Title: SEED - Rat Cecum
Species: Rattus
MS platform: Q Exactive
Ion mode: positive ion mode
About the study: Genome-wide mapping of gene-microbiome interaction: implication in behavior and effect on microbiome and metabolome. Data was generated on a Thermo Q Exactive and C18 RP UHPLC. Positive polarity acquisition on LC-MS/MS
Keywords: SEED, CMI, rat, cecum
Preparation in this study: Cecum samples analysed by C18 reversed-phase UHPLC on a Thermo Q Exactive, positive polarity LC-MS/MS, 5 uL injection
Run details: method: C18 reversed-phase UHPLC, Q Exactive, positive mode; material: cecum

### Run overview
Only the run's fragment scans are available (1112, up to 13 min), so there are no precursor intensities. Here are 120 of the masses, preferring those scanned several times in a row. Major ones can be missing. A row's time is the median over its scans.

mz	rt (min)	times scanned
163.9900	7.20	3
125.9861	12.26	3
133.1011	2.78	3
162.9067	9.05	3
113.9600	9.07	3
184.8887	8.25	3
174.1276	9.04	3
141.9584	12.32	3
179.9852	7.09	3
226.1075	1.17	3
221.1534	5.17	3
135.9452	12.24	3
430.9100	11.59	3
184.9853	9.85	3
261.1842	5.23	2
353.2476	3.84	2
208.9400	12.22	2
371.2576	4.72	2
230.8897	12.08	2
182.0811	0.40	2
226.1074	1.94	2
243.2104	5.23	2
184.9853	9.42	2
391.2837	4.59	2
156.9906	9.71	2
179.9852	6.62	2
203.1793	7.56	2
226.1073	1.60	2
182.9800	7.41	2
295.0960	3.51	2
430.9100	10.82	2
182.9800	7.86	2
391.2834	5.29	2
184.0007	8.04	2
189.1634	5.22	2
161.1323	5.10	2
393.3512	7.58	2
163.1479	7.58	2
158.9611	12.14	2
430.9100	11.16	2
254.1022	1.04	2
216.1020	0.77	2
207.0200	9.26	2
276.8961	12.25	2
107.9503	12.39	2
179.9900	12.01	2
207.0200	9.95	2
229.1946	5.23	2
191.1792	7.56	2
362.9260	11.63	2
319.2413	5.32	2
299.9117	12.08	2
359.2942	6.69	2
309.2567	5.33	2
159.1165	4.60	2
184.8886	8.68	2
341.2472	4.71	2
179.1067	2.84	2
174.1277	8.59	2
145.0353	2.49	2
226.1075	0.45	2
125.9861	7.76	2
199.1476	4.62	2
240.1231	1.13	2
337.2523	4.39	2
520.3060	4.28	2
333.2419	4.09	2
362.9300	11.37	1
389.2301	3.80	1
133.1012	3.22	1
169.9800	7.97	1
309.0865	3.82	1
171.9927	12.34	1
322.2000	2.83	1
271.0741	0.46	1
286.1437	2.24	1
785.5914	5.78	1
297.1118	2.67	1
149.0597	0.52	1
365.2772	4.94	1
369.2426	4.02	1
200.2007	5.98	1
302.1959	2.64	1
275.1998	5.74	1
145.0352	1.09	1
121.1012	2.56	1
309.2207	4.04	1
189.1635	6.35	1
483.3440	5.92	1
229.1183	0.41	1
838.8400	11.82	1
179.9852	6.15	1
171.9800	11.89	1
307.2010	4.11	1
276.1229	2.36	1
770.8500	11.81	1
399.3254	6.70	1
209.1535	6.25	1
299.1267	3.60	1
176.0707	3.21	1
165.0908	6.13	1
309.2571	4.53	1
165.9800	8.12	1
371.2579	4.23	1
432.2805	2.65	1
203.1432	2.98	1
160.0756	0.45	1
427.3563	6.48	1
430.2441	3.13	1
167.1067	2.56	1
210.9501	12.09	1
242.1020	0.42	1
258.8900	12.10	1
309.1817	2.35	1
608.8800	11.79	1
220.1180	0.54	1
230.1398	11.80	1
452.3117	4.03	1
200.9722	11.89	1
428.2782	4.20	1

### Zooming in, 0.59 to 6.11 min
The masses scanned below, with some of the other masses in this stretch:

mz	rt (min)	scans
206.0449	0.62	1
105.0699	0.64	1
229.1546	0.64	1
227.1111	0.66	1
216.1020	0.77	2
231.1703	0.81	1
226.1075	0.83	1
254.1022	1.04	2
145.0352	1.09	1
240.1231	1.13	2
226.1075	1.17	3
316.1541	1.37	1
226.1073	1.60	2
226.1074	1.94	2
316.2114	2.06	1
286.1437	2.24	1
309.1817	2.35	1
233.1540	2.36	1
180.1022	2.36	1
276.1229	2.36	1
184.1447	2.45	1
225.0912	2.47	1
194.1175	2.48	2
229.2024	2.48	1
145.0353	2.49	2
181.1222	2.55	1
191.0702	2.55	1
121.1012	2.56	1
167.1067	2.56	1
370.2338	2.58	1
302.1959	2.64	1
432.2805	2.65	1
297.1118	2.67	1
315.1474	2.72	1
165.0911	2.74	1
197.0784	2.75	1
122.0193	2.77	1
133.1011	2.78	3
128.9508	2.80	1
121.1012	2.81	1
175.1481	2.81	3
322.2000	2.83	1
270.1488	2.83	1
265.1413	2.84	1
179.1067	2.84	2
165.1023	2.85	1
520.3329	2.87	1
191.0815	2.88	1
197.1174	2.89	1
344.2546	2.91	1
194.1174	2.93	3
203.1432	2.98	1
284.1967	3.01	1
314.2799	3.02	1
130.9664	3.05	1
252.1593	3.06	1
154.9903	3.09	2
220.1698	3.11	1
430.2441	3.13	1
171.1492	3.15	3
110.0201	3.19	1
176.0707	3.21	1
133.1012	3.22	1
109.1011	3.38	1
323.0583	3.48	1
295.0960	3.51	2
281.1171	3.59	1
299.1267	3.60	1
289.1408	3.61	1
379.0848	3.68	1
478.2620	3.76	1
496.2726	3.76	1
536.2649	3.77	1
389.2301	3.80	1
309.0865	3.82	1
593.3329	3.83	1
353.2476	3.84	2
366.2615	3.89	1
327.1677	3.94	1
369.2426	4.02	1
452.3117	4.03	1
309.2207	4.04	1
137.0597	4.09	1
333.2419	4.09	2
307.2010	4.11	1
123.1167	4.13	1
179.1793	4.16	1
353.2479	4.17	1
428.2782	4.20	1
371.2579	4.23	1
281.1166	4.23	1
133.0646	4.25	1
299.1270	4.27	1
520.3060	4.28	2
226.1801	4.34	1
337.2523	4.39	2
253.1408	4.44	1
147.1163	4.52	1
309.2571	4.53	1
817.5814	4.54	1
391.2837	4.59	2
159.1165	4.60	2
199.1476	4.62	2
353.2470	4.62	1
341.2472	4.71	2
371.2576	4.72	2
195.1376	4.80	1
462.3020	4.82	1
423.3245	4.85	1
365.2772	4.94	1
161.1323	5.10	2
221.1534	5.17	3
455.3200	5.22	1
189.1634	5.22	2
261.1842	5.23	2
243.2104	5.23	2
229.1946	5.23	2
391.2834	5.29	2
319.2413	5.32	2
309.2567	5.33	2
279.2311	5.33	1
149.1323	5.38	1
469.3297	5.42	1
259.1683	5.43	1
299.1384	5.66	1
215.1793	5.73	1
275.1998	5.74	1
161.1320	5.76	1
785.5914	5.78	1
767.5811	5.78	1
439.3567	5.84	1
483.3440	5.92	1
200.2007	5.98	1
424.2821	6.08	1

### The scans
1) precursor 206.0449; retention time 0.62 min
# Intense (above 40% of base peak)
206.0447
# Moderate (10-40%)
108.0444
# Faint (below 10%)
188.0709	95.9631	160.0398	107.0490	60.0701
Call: C10H8NO4+; most likely C10H7NO4 as [M+H]+. No structure assigned. Confidence 0.93.
Peaks:
  m/z 206.0447 C10H8NO4+ precursor
  m/z 160.0398 C9H6NO2+ (loss of CH2O2)
  m/z 108.0444 C6H6NO+ (loss of C4H2O3)
  m/z 107.0490 C7H7O+ (loss of C3HNO3)
Ranked candidates for C10H7NO4 [M+H]+:
  xanthurenic acid, O=C(O)c1cc(O)c2cccc(O)c2n1 (8%)
  O=C(O)c1cc(=O)[nH]c2c(O)cccc12 (4%)
  6-hydroxykynurenic acid, O=C(O)c1cc(=O)c2cc(O)ccc2[nH]1 (3%)
  other (85%)

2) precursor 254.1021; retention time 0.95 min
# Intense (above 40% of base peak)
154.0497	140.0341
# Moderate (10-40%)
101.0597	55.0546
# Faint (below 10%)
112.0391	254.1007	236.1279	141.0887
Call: The ion is C12H16NO5+. Confidence 0.99.
Peaks:
  m/z 254.1007 C12H16NO5+ precursor
  m/z 154.0497 C7H8NO3+
  m/z 140.0341 C6H6NO3+
  m/z 112.0391 C5H6NO2+
  m/z 101.0597 C5H9O2+
  m/z 55.0546 C4H7+

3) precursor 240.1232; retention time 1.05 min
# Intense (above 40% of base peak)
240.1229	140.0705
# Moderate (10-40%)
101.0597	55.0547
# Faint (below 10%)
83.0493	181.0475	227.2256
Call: The ion is C12H18NO4+. Confidence 0.99.
Peaks:
  m/z 240.1229 C12H18NO4+ precursor
  m/z 140.0705 C7H10NO2+
  m/z 101.0597 C5H9O2+
  m/z 83.0493 C5H7O+
  m/z 55.0547 C4H7+
Ranked candidates for C12H17NO4 [M+H]+:
  CCc1c(O)c(=O)ccn1CCCCC(=O)O (in silico) (17%)
  other (83%)

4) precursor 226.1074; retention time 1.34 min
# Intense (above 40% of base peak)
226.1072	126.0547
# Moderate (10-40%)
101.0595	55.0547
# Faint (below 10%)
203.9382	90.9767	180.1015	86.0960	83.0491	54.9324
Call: Tentative composition C11H16NO4+. Confidence 0.63.
Peaks:
  m/z 226.1072 C11H16NO4+ precursor
  m/z 180.1015 C10H14NO2+ (loss of CH2O2)
  m/z 126.0547 C6H8NO2+
  m/z 101.0595 C5H9O2+
  m/z 86.0960 C5H12N+
  m/z 55.0547 C4H7+
Ranked candidates for C11H15NO4 [M+H]+:
  5-(3-hydroxy-2-methyl-4-oxo-1-pyridinyl)pentanoic acid, Cc1c(O)c(=O)ccn1CCCCC(=O)O (35%)
  other (65%)

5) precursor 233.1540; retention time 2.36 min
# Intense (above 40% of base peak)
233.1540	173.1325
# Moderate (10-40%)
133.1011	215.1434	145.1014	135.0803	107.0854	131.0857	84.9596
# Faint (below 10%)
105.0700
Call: The ion is C15H21O2+. Confidence 0.99.
Peaks:
  m/z 233.1540 C15H21O2+ precursor
  m/z 215.1434 C15H19O+ (loss of H2O)
  m/z 173.1325 C13H17+ (loss of C2H4O2)
  m/z 145.1014 C11H13+ (loss of C4H8O2)
  m/z 135.0803 C9H11O+ (loss of C6H10O)
  m/z 133.1011 C10H13+
  m/z 131.0857 C10H11+
  m/z 107.0854 C8H11+
  m/z 105.0700 C8H9+

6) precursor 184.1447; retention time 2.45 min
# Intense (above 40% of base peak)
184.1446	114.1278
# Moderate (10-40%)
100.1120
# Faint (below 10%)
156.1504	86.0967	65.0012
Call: C9H18N3O+; most likely C9H17N3O as [M+H]+. No structure assigned. Confidence 0.91.
Peaks:
  m/z 184.1446 C9H18N3O+ precursor
  m/z 156.1504 C8H18N3+ (loss of CO)
  m/z 114.1278 C7H16N+ (loss of C2H2N2O)
  m/z 100.1120 C6H14N+ (loss of C3H4N2O)
  m/z 86.0967 C5H12N+ (loss of C4H6N2O)
  m/z 65.0012 C4HO+

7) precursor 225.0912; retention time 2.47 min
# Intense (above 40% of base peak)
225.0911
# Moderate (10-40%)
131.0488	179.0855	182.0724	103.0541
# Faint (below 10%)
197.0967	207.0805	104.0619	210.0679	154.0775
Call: The ion is C15H13O2+. Confidence 1.00.
Peaks:
  m/z 225.0911 C15H13O2+ precursor
  m/z 210.0679 C14H10O2+•
  m/z 207.0805 C15H11O+ (loss of H2O)
  m/z 197.0967 C14H13O+ (loss of CO)
  m/z 182.0724 C13H10O+•
  m/z 179.0855 C14H11+ (loss of CH2O2)
  m/z 154.0775 C12H10+•
  m/z 131.0488 C9H7O+ (loss of C6H6O)
  m/z 104.0619 C8H8+•
  m/z 103.0541 C8H7+

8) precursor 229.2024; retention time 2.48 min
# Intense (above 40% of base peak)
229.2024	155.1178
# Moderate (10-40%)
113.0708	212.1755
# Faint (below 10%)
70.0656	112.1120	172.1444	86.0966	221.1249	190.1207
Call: C11H25N4O+; most likely C11H24N4O as [M+H]+. No structure assigned. Confidence 0.92.
Peaks:
  m/z 229.2024 C11H25N4O+ precursor
  m/z 212.1755 C11H22N3O+ (loss of NH3)
  m/z 155.1178 C8H15N2O+ (loss of C3H10N2)
  m/z 113.0708 C5H9N2O+
  m/z 112.1120 C7H14N+
  m/z 70.0656 C4H8N+
Ranked candidates for C11H24N4O [M+H]+:
  NCCCNCCCCN1CCCNC1=O (in silico) (15%)
  N-(3-aminopropyl)-N'-(3-isocyanatopropyl)butane-1,4-diamine, NCCCNCCCCNCCCN=C=O (3%)
  other (82%)

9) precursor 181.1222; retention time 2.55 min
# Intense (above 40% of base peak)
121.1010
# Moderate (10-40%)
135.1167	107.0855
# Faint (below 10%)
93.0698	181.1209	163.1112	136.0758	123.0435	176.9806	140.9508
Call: The ion is C11H17O2+. Confidence 1.00.
Peaks:
  m/z 181.1209 C11H17O2+ precursor
  m/z 135.1167 C10H15+ (loss of CH2O2)
  m/z 121.1010 C9H13+ (loss of C2H4O2)
  m/z 107.0855 C8H11+ (loss of C3H6O2)
  m/z 93.0698 C7H9+ (loss of C4H8O2)

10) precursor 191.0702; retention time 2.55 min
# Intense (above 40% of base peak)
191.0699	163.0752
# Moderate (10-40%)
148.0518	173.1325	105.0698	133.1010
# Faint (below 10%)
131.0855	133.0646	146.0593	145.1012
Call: [M+H-H2O]+ of C11H12O4: 3,4-Dimethoxycinnamic acid, COc1ccc(C=CC(=O)O)cc1OC. Confidence 0.91.
Peaks:
  m/z 191.0699 C11H11O3+ precursor
  m/z 163.0752 C10H11O2+ (loss of CO)
  m/z 148.0518 C9H8O2+•
  m/z 133.0646 C9H9O+ (loss of C2H2O2)
  m/z 105.0698 C8H9+ (loss of C3H2O3)
Ranked candidates for C11H12O4 [M+H-H2O]+:
  3,4-Dimethoxycinnamic acid, COc1ccc(C=CC(=O)O)cc1OC (91%)
  other (9%)

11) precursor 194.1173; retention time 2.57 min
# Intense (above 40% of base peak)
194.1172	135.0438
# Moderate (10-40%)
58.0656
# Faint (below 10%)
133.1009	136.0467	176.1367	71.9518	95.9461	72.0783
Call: The ion is C11H16NO2+. Confidence 1.00.
Peaks:
  m/z 194.1172 C11H16NO2+ precursor
  m/z 135.0438 C8H7O2+ (loss of C3H9N)
  m/z 58.0656 C3H8N+

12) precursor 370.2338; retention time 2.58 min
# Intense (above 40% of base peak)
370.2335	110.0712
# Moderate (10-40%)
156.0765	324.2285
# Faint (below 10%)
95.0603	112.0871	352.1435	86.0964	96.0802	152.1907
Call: Tentative composition C18H32N3O5+. Confidence 0.84.
Peaks:
  m/z 370.2335 C18H32N3O5+ precursor
  m/z 324.2285 C17H30N3O3+ (loss of CH2O2)
  m/z 156.0765 C6H10N3O2+
  m/z 112.0871 C5H10N3+
  m/z 110.0712 C5H8N3+
  m/z 95.0603 C5H7N2+
  m/z 86.0964 C5H12N+

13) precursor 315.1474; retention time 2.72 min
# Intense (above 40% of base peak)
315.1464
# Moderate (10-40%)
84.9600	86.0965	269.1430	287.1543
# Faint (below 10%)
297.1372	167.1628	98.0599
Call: Neutral losses: H2O to 297.1372, CH2O2 to 269.1430. Small ions: 98.0599 C5H8NO+, 86.0965 C5H12N+. Often a marker: 86.0965 (leucine or isoleucine immonium); isomers are possible.

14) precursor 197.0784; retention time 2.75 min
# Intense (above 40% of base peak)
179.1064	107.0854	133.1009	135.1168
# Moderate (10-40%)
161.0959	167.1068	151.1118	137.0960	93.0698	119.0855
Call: Tentative composition C8H14NaO4+. Some main peaks are unassigned, so the spectrum may be mixed.

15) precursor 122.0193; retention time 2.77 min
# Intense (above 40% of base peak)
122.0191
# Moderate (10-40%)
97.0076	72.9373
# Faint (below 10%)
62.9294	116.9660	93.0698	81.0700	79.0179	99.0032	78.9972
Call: No annotation.

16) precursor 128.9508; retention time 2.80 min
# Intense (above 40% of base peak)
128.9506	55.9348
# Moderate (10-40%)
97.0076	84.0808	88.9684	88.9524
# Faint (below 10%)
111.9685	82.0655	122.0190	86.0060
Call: Likely inorganic or metal-containing ion. Confidence 0.80.

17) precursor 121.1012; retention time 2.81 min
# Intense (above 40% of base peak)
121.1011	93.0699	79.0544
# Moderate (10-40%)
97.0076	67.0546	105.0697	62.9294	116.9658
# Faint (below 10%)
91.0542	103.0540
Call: The ion is C9H13+. Confidence 1.00.
Peaks:
  m/z 121.1011 C9H13+ precursor
  m/z 105.0697 C8H9+ (loss of CH4)
  m/z 93.0699 C7H9+ (loss of C2H4)
  m/z 91.0542 C7H7+ (loss of C2H6)
  m/z 79.0544 C6H7+ (loss of C3H6)
  m/z 67.0546 C5H7+ (loss of C4H6)

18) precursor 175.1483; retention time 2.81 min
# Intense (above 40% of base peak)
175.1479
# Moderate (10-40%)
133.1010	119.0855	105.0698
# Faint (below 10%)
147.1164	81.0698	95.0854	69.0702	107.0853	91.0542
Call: The ion is C13H19+. Confidence 1.00.
Peaks:
  m/z 175.1479 C13H19+ precursor
  m/z 147.1164 C11H15+ (loss of C2H4)
  m/z 133.1010 C10H13+ (loss of C3H6)
  m/z 119.0855 C9H11+ (loss of C4H8)
  m/z 107.0853 C8H11+ (loss of C5H8)
  m/z 105.0698 C8H9+ (loss of C5H10)
  m/z 95.0854 C7H11+ (loss of C6H8)
  m/z 91.0542 C7H7+ (loss of C6H12)
  m/z 81.0698 C6H9+ (loss of C7H10)
  m/z 69.0702 C5H9+
Ranked candidates for C13H20O [M+H-H2O]+:
  2,5,5-trimethyl-1,3,6,7-tetrahydronaphthalen-2-ol, CC1(O)CC=C2C(=CCCC2(C)C)C1 (12%)
  CC1=CC2=CC(O)CC(C)(C)C2CC1 (in silico) (3%)
  other (85%)

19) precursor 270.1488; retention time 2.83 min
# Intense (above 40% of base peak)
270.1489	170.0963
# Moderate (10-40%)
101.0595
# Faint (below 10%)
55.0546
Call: C17H20NO2+; most likely C17H20NO2 as [M]+. No structure assigned. Confidence 0.79.
Peaks:
  m/z 270.1489 C17H20NO2+ precursor
  m/z 170.0963 C12H12N+
  m/z 101.0595 C5H9O2+
  m/z 55.0546 C4H7+
Ranked candidates for C17H20NO2 [M]+:
  O=C(O)CCCC[n+]1ccc(Cc2ccccc2)cc1 (in silico) (9%)
  O=C(O)CCCC[n+]1cccc(Cc2ccccc2)c1 (in silico) (8%)
  other (83%)

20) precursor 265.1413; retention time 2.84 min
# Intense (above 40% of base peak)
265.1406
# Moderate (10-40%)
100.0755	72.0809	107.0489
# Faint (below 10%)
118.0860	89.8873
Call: Tentative composition C13H22NaO4+. This ion alone may not settle the call.

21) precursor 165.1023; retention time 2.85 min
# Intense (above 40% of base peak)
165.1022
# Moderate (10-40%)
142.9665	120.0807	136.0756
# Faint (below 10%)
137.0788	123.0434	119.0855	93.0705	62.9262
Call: Tentative composition C9H13N2O+. Confidence 0.87.
Peaks:
  m/z 165.1022 C9H13N2O+ precursor
  m/z 136.0756 C8H10NO+ (loss of CH3N)
  m/z 120.0807 C8H10N+ (loss of CH3NO)
  m/z 93.0705 C7H9+ (loss of C2H4N2O)
Ranked candidates for C9H12N2O [M+H]+:
  NC(=O)C(N)Cc1ccccc1 (38%)
  Kynuramine, NCCC(=O)c1ccccc1N (5%)
  other (57%)

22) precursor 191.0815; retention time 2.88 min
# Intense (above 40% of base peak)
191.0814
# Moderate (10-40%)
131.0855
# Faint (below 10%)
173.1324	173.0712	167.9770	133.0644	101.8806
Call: C10H11N2O2+; most likely C10H10N2O2 as [M+H]+. No structure assigned.

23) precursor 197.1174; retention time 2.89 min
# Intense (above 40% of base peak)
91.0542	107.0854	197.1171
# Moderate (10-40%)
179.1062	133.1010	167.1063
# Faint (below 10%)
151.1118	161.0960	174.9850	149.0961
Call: The ion is C11H17O3+. Confidence 1.00.
Peaks:
  m/z 197.1171 C11H17O3+ precursor
  m/z 179.1062 C11H15O2+ (loss of H2O)
  m/z 167.1063 C10H15O2+ (loss of CH2O)
  m/z 161.0960 C11H13O+ (loss of 2 H2O)
  m/z 151.1118 C10H15O+ (loss of CH2O2)
  m/z 149.0961 C10H13O+ (loss of CH4O2)
  m/z 133.1010 C10H13+ (loss of CH2O2 + H2O)
  m/z 107.0854 C8H11+ (loss of C3H6O3)
  m/z 91.0542 C7H7+

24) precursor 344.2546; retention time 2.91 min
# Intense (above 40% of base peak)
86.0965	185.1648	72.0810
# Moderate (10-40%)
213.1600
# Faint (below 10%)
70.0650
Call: C17H34N3O4+; most likely C17H33N3O4 as [M+H]+. No structure assigned. Confidence 0.99.
Peaks:
  m/z 213.1600 C11H21N2O2+
  m/z 185.1648 C10H21N2O+
  m/z 86.0965 C5H12N+
  m/z 72.0810 C4H10N+
  m/z 70.0650 C4H8N+

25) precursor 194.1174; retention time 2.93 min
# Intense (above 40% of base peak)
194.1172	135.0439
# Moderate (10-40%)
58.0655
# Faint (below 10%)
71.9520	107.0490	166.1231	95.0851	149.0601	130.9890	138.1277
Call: Tentatively (4-carboxyphenyl)methyl-trimethylazanium, C[N+](C)(C)Cc1ccc(C(=O)O)cc1 (C11H16NO2, [M]+). Confidence 0.56.
Peaks:
  m/z 194.1172 C11H16NO2+ precursor
  m/z 135.0439 C8H7O2+ (loss of C3H9N)
  m/z 58.0655 C3H8N+
Ranked candidates for C11H16NO2 [M]+:
  (4-carboxyphenyl)methyl-trimethylazanium, C[N+](C)(C)Cc1ccc(C(=O)O)cc1 (56%)
  (3-carboxyphenyl)methyl-trimethylazanium, C[N+](C)(C)Cc1cccc(C(=O)O)c1 (6%)
  other (38%)

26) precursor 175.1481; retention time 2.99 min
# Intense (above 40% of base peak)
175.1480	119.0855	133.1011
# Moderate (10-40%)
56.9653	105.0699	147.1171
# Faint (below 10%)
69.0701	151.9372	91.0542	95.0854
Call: The ion is C13H19+. Confidence 1.00.
Peaks:
  m/z 175.1480 C13H19+ precursor
  m/z 147.1171 C11H15+ (loss of C2H4)
  m/z 133.1011 C10H13+ (loss of C3H6)
  m/z 119.0855 C9H11+ (loss of C4H8)
  m/z 105.0699 C8H9+ (loss of C5H10)
  m/z 95.0854 C7H11+ (loss of C6H8)
  m/z 91.0542 C7H7+ (loss of C6H12)
  m/z 69.0701 C5H9+
Ranked candidates for C13H20O [M+H-H2O]+:
  2,5,5-trimethyl-1,3,6,7-tetrahydronaphthalen-2-ol, CC1(O)CC=C2C(=CCCC2(C)C)C1 (12%)
  CC1=CC2=CC(O)CC(C)(C)C2CC1 (in silico) (3%)
  other (85%)

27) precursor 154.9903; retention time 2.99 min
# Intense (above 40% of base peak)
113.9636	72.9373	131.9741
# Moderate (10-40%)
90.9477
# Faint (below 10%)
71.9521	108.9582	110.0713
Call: Likely inorganic or metal-containing ion. Confidence 0.80.

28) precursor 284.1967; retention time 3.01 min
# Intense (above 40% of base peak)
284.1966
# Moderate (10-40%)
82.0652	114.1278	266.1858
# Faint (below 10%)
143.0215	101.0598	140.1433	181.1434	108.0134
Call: C14H26N3O3+; most likely C14H25N3O3 as [M+H]+. No structure assigned. Confidence 0.72.
Peaks:
  m/z 284.1966 C14H26N3O3+ precursor
  m/z 266.1858 C14H24N3O2+ (loss of H2O)
  m/z 140.1433 C9H18N+
  m/z 114.1278 C7H16N+
  m/z 101.0598 C5H9O2+
  m/z 82.0652 C5H8N+

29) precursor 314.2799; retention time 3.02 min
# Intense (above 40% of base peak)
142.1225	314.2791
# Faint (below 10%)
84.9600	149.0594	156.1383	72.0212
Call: Candidate ion formulas, none certain: C17H36N3O2+ 0.54. Top candidate: [M+H]+ of C17H35N3O2. Under C17H36N3O2+: assigned product ions: 156.1383 C9H18NO+, 149.0594 C9H9O2+, 142.1225 C8H16NO+.

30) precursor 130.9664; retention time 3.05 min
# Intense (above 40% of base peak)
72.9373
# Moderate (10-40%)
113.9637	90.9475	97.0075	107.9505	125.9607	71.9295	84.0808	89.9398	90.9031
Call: Likely inorganic or metal-containing ion. Confidence 0.80.

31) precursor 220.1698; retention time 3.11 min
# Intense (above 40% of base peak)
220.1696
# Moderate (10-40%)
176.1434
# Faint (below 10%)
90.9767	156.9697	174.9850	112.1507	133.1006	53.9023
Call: Tentative composition C14H22NO+. This scan alone may not settle the call.

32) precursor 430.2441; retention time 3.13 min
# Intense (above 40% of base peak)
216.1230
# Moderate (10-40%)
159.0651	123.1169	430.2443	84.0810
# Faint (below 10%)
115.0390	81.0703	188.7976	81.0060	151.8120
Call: Likely COC(=O)CCC(=O)OCCN1C(C)(C)CC(OC(=O)CCC(=O)OC)CC1(C)C (C21H35NO8, [M+H]+). Confidence 0.76.
Peaks:
  m/z 430.2443 C21H36NO8+ precursor
  m/z 216.1230 C10H18NO4+
  m/z 159.0651 C7H11O4+
  m/z 123.1169 C9H15+
  m/z 115.0390 C5H7O3+
  m/z 84.0810 C5H10N+ tetrahydropyridinium (piperidine type)
  m/z 81.0703 C6H9+
Ranked candidates for C21H35NO8 [M+H]+:
  COC(=O)CCC(=O)OCCN1C(C)(C)CC(OC(=O)CCC(=O)OC)CC1(C)C (76%)
  other (24%)

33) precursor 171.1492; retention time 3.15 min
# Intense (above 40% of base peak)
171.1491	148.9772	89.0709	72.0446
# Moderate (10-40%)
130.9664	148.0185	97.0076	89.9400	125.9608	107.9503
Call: Tentative composition C9H19N2O+.

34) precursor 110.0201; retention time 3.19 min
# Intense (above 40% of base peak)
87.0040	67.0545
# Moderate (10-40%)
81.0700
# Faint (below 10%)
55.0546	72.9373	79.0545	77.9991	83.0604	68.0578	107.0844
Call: Likely inorganic or metal-containing ion. This scan alone may not settle the call. Confidence 0.90.

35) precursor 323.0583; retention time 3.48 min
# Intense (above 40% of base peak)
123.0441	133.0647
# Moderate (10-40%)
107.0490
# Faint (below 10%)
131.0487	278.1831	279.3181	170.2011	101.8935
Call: C15H15O6S+; most likely C15H14O6S as [M+H]+. No structure assigned. Confidence 0.97.
Peaks:
  m/z 133.0647 C9H9O+
  m/z 131.0487 C9H7O+
  m/z 123.0441 C7H7O2+
  m/z 107.0490 C7H7O+
Ranked candidates for C15H14O6S [M+H]+:
  O=S(=O)(O)Oc1ccc(C2COc3cc(O)ccc3C2)cc1 (31%)
  other (69%)

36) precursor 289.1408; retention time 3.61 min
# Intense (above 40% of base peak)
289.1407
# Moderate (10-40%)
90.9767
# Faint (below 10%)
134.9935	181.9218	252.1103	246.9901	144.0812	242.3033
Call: Tentative composition C15H22NaO4+. This ion alone may not settle the call.

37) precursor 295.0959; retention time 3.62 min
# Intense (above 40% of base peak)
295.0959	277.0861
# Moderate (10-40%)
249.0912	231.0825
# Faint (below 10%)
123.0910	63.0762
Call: The ion is C18H15O4+. Confidence 0.99.
Peaks:
  m/z 295.0959 C18H15O4+ precursor
  m/z 277.0861 C18H13O3+ (loss of H2O)
  m/z 249.0912 C17H13O2+ (loss of CH2O2)

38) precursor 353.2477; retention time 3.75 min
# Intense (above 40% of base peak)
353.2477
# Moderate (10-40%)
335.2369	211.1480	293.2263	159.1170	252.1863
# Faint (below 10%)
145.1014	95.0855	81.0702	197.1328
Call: The ion is C24H33O2+. Confidence 0.99.
Peaks:
  m/z 353.2477 C24H33O2+ precursor
  m/z 335.2369 C24H31O+ (loss of H2O)
  m/z 293.2263 C22H29+ (loss of C2H4O2)
  m/z 252.1863 C19H24+•
  m/z 211.1480 C16H19+
  m/z 197.1328 C15H17+
  m/z 159.1170 C12H15+
  m/z 145.1014 C11H13+
  m/z 95.0855 C7H11+
  m/z 81.0702 C6H9+

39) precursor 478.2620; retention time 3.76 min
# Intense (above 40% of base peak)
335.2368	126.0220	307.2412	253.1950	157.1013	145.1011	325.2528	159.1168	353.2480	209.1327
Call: The ion is C26H40NO5S+. Confidence 1.00.
Peaks:
  m/z 353.2480 C24H33O2+
  m/z 335.2368 C24H31O+
  m/z 325.2528 C23H33O+
  m/z 307.2412 C23H31+
  m/z 253.1950 C19H25+
  m/z 209.1327 C16H17+
  m/z 159.1168 C12H15+
  m/z 157.1013 C12H13+
  m/z 145.1011 C11H13+
  m/z 126.0220 C2H8NO3S+

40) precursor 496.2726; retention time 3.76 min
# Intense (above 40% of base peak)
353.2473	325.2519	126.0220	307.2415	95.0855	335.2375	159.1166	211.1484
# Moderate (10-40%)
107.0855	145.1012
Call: The ion is C26H42NO6S+. Confidence 1.00.
Peaks:
  m/z 353.2473 C24H33O2+
  m/z 335.2375 C24H31O+
  m/z 325.2519 C23H33O+
  m/z 307.2415 C23H31+
  m/z 211.1484 C16H19+
  m/z 159.1166 C12H15+
  m/z 145.1012 C11H13+
  m/z 126.0220 C2H8NO3S+
  m/z 107.0855 C8H11+
  m/z 95.0855 C7H11+

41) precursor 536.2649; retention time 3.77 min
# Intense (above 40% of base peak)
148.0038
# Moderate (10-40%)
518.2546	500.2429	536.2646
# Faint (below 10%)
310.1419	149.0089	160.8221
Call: C26H43NNaO7S+; most likely C26H43NO7S as [M+Na]+. No structure assigned. Confidence 0.97. Likely class: Steroids and steroid derivatives.
Peaks:
  m/z 536.2646 C26H43NNaO7S+ precursor
  m/z 518.2546 C26H41NNaO6S+ (loss of H2O)
Ranked candidates for C26H43NO7S [M+Na]+:
  7-oxo-taurodeoxycholate, CC(CCC(=O)NCCS(=O)(=O)O)C1CCC2C3C(=O)CC4CC(O)CCC4(C)C3CC(O)C12C (11%)
  other (89%)

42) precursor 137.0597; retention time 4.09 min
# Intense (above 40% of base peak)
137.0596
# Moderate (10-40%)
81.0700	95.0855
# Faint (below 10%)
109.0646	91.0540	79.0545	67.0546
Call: The ion is C8H9O2+. Confidence 1.00.
Peaks:
  m/z 137.0596 C8H9O2+ precursor
  m/z 109.0646 C7H9O+ (loss of CO)
  m/z 91.0540 C7H7+ (loss of CH2O2)
  m/z 81.0700 C6H9+ (loss of C2O2)
  m/z 79.0545 C6H7+ (loss of C2H2O2)
  m/z 67.0546 C5H7+ (loss of C3H2O2)

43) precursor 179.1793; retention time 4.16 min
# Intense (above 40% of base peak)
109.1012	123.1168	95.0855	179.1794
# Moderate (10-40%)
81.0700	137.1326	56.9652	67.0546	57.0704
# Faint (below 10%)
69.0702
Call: The ion is C13H23+. Confidence 1.00.
Peaks:
  m/z 179.1794 C13H23+ precursor
  m/z 137.1326 C10H17+ (loss of C3H6)
  m/z 123.1168 C9H15+ (loss of C4H8)
  m/z 109.1012 C8H13+ (loss of C5H10)
  m/z 95.0855 C7H11+ (loss of C6H12)
  m/z 81.0700 C6H9+ (loss of C7H14)
  m/z 69.0702 C5H9+
  m/z 67.0546 C5H7+
  m/z 57.0704 C4H9+

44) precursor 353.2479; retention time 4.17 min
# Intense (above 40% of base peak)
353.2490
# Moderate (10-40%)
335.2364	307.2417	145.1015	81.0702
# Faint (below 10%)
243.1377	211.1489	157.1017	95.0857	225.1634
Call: The ion is C24H33O2+. Confidence 1.00. Likely class: Steroids and steroid derivatives.
Peaks:
  m/z 353.2490 C24H33O2+ precursor
  m/z 335.2364 C24H31O+ (loss of H2O)
  m/z 307.2417 C23H31+ (loss of CH2O2)
  m/z 243.1377 C16H19O2+
  m/z 225.1634 C17H21+
  m/z 211.1489 C16H19+
  m/z 157.1017 C12H13+
  m/z 145.1015 C11H13+
  m/z 95.0857 C7H11+
  m/z 81.0702 C6H9+

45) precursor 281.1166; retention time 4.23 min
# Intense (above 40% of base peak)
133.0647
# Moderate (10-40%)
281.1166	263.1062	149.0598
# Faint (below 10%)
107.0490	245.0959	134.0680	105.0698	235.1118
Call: The ion is C18H17O3+. Confidence 0.98.
Peaks:
  m/z 281.1166 C18H17O3+ precursor
  m/z 263.1062 C18H15O2+ (loss of H2O)
  m/z 245.0959 C18H13O+ (loss of 2 H2O)
  m/z 149.0598 C9H9O2+
  m/z 133.0647 C9H9O+
  m/z 107.0490 C7H7O+
  m/z 105.0698 C8H9+

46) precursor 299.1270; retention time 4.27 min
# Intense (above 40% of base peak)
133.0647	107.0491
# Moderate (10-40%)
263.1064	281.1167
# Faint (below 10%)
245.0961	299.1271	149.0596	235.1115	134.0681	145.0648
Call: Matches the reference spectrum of Enterolactone. Formula C18H18O4, ion [M+H]+, structure O=C1OCC(Cc2cccc(O)c2)C1Cc1cccc(O)c1.
Peaks:
  m/z 299.1271 C18H19O4+ precursor
  m/z 281.1167 C18H17O3+ (loss of H2O)
  m/z 263.1064 C18H15O2+ (loss of 2 H2O)
  m/z 245.0961 C18H13O+ (loss of 3 H2O)
  m/z 235.1115 C17H15O+ (loss of CH2O2 + H2O)
  m/z 149.0596 C9H9O2+
  m/z 145.0648 C10H9O+
  m/z 133.0647 C9H9O+
  m/z 107.0491 C7H7O+

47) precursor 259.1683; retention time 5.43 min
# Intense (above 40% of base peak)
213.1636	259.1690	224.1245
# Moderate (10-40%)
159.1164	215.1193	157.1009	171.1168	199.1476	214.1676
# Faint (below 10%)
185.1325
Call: The ion is C17H23O2+. Confidence 1.00.
Peaks:
  m/z 259.1690 C17H23O2+ precursor
  m/z 213.1636 C16H21+ (loss of CH2O2)
  m/z 199.1476 C15H19+ (loss of C2H4O2)
  m/z 185.1325 C14H17+ (loss of C3H6O2)
  m/z 171.1168 C13H15+ (loss of C4H8O2)
  m/z 159.1164 C12H15+
  m/z 157.1009 C12H13+
Ranked candidates for C17H22O2 [M+H]+:
  C=C1CCC2C(OC(=O)C23CC3C)C2C(=C)CCC12 (10%)
  other (90%)

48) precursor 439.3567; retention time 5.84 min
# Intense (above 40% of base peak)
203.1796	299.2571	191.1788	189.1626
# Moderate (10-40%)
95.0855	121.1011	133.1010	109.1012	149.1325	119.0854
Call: The ion is C30H47O2+. Confidence 1.00. Likely class: Prenol lipids.
Peaks:
  m/z 203.1796 C15H23+
  m/z 191.1788 C14H23+
  m/z 149.1325 C11H17+
  m/z 133.1010 C10H13+
  m/z 121.1011 C9H13+
  m/z 119.0854 C9H11+
  m/z 109.1012 C8H13+
  m/z 95.0855 C7H11+
Ranked candidates:
  Oleanolic acid, CC1(C)CCC2(C(=O)O)CCC3(C)C(=CCC4C5(C)CCC(O)C(C)(C)C5CCC43C)C2C1 as [M+H-H2O]+ (27%)
  Ursolic acid (Malol), CC1CC(C(=O)O)C2CCC3(C)C(=CCC4C5(C)CCC(O)C(C)(C)C5CCC43C)C2C1C as [M+H-H2O]+ (11%)
  Dulcioic acid, CC1C(C(=O)O)CCC2(C)CCC3(C)C(=CCC4C5(C)CCC(O)C(C)(C)C5CCC43C)C12 as [M+H-H2O]+ (9%)
  Betulinic Acid, C=C(C)C1CCC2(C(=O)O)CCC3(C)C(CCC4C5(C)CCC(O)C(C)(C)C5CCC43C)C12 as [M+H-H2O]+ (7%)
  CC(C)C1=C2CCC3(C)C(CCC4C5C6OC(=O)C5(CCC6(C)C)CCC43C)C2(C)CC1 as [M+H]+ (6%)
  other (40%)

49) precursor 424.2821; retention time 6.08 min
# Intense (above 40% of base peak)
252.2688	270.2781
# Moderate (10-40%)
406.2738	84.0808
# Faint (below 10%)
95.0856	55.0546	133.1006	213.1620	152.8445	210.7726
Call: C20H43NO6P+; most likely C20H42NO6P as [M+H]+. No structure assigned. Confidence 0.87.
Peaks:
  m/z 270.2781 C17H36NO+
  m/z 252.2688 C17H34N+
  m/z 133.1006 C10H13+
  m/z 95.0856 C7H11+
  m/z 84.0808 C5H10N+
  m/z 55.0546 C4H7+

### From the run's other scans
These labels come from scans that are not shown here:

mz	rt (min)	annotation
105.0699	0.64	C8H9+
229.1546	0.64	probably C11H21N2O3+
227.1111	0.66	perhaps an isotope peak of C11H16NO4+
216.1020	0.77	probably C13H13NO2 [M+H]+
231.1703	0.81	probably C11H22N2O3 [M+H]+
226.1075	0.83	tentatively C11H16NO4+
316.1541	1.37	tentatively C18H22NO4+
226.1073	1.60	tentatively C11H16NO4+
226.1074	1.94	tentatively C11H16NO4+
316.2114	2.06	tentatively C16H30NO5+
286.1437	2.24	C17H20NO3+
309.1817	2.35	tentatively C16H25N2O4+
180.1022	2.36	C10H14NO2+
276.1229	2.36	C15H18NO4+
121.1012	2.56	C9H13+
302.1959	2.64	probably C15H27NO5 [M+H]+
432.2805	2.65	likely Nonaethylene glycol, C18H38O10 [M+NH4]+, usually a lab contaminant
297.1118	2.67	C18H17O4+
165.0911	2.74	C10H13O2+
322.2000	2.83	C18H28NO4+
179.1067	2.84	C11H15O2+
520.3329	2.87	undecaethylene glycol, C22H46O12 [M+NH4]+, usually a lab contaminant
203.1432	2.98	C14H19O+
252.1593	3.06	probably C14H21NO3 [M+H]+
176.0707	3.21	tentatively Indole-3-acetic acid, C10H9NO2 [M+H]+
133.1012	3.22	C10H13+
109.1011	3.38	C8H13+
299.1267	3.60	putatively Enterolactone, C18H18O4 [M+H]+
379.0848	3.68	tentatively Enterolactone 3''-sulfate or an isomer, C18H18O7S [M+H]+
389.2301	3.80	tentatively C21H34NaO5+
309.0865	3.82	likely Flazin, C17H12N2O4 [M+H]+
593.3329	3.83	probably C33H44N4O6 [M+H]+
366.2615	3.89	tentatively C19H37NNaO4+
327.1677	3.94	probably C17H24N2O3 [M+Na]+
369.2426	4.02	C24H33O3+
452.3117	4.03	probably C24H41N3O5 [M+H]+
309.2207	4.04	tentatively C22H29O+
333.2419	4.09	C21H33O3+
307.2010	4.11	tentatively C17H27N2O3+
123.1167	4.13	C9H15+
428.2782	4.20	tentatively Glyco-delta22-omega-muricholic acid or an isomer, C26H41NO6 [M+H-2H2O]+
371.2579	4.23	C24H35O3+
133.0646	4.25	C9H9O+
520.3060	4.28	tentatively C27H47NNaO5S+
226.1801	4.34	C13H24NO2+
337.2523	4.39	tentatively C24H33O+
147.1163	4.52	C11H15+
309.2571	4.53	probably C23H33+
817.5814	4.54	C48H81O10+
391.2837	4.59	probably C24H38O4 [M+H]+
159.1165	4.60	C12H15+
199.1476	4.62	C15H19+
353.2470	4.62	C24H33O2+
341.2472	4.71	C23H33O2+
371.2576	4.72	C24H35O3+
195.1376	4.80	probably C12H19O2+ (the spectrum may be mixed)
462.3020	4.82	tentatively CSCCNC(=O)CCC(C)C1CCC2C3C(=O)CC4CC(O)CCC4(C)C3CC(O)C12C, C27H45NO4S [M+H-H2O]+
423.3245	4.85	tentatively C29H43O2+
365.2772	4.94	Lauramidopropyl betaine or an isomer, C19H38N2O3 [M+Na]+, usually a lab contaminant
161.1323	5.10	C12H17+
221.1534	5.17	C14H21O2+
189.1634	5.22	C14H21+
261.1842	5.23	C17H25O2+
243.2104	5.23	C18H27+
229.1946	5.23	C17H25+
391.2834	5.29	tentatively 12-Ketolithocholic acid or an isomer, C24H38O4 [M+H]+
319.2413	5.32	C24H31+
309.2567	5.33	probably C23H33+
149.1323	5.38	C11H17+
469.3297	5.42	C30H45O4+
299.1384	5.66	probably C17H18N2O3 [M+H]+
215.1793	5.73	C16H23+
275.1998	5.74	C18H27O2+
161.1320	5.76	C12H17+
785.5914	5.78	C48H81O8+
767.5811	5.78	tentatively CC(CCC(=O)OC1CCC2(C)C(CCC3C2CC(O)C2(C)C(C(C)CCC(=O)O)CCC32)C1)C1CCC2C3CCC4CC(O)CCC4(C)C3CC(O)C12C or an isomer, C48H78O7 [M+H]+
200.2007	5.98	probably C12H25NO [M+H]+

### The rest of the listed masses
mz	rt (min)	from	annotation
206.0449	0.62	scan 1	probably C10H7NO4 [M+H]+
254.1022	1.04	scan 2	C12H16NO5+
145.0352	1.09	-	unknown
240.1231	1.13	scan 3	C12H18NO4+
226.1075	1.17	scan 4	tentatively C11H16NO4+
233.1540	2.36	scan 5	C15H21O2+
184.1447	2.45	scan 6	probably C9H17N3O [M+H]+
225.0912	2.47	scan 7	C15H13O2+
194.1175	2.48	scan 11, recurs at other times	C11H16NO2+ (perhaps background, or a peak's tail)
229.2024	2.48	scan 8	probably C11H24N4O [M+H]+
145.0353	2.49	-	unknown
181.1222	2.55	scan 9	C11H17O2+
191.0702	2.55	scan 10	3,4-Dimethoxycinnamic acid, C11H12O4 [M+H-H2O]+
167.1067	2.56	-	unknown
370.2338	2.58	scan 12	tentatively C18H32N3O5+
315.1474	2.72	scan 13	unknown
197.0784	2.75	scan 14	tentatively C8H14NaO4+ (the spectrum may be mixed)
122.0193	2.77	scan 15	unknown
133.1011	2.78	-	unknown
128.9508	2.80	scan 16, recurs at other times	probably an inorganic or metal-containing ion (perhaps background, or a peak's tail)
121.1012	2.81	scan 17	C9H13+
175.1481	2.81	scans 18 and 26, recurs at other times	C13H19+ (perhaps background, or a peak's tail)
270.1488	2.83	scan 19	probably C17H20NO2 [M]+
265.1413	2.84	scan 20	tentatively C13H22NaO4+
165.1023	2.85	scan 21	tentatively C9H13N2O+
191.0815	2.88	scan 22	probably C10H10N2O2 [M+H]+
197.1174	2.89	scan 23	C11H17O3+
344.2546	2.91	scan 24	probably C17H33N3O4 [M+H]+
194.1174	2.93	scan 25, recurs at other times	tentatively (4-carboxyphenyl)methyl-trimethylazanium, C11H16NO2 [M]+, usually a lab contaminant (perhaps background, or a peak's tail)
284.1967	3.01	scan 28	probably C14H25N3O3 [M+H]+
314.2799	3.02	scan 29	unknown
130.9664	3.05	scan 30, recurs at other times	probably an inorganic or metal-containing ion (perhaps background, or a peak's tail)
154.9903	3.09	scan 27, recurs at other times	probably an inorganic or metal-containing ion (perhaps background, or a peak's tail)
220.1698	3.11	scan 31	tentatively C14H22NO+
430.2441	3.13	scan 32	likely COC(=O)CCC(=O)OCCN1C(C)(C)CC(OC(=O)CCC(=O)OC)CC1(C)C, C21H35NO8 [M+H]+, usually a lab contaminant
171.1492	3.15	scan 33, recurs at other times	tentatively C9H19N2O+ (perhaps background, or a peak's tail)
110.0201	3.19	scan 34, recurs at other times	probably an inorganic or metal-containing ion (perhaps background, or a peak's tail)
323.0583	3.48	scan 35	probably C15H14O6S [M+H]+
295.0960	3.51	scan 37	C18H15O4+
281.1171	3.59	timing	probably [M+H-H2O]+ of the molecule that gives 299.1267 (putatively Enterolactone)
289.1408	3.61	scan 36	tentatively C15H22NaO4+
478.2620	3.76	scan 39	C26H40NO5S+
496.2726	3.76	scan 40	C26H42NO6S+
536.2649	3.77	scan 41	probably C26H43NO7S [M+Na]+
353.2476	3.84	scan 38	C24H33O2+
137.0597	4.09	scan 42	C8H9O2+
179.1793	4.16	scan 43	C13H23+
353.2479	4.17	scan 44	C24H33O2+
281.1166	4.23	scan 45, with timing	probably [M+H-H2O]+ of the molecule that gives 299.1270 (putatively Enterolactone)
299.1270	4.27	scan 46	putatively Enterolactone, C18H18O4 [M+H]+
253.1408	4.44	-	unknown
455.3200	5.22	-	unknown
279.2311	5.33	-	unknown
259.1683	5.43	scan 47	C17H23O2+
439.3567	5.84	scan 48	C30H47O2+
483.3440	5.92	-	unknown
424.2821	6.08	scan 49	probably C20H42NO6P [M+H]+

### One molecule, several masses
- At 3.60 min, 2 masses probably come from one molecule, putatively Enterolactone (C18H18O4): 299.1267 [M+H]+ and 281.1171 [M+H-H2O]+.
- At 4.27 min, 2 masses probably come from one molecule, putatively Enterolactone (C18H18O4): 299.1270 [M+H]+ and 281.1166 [M+H-H2O]+.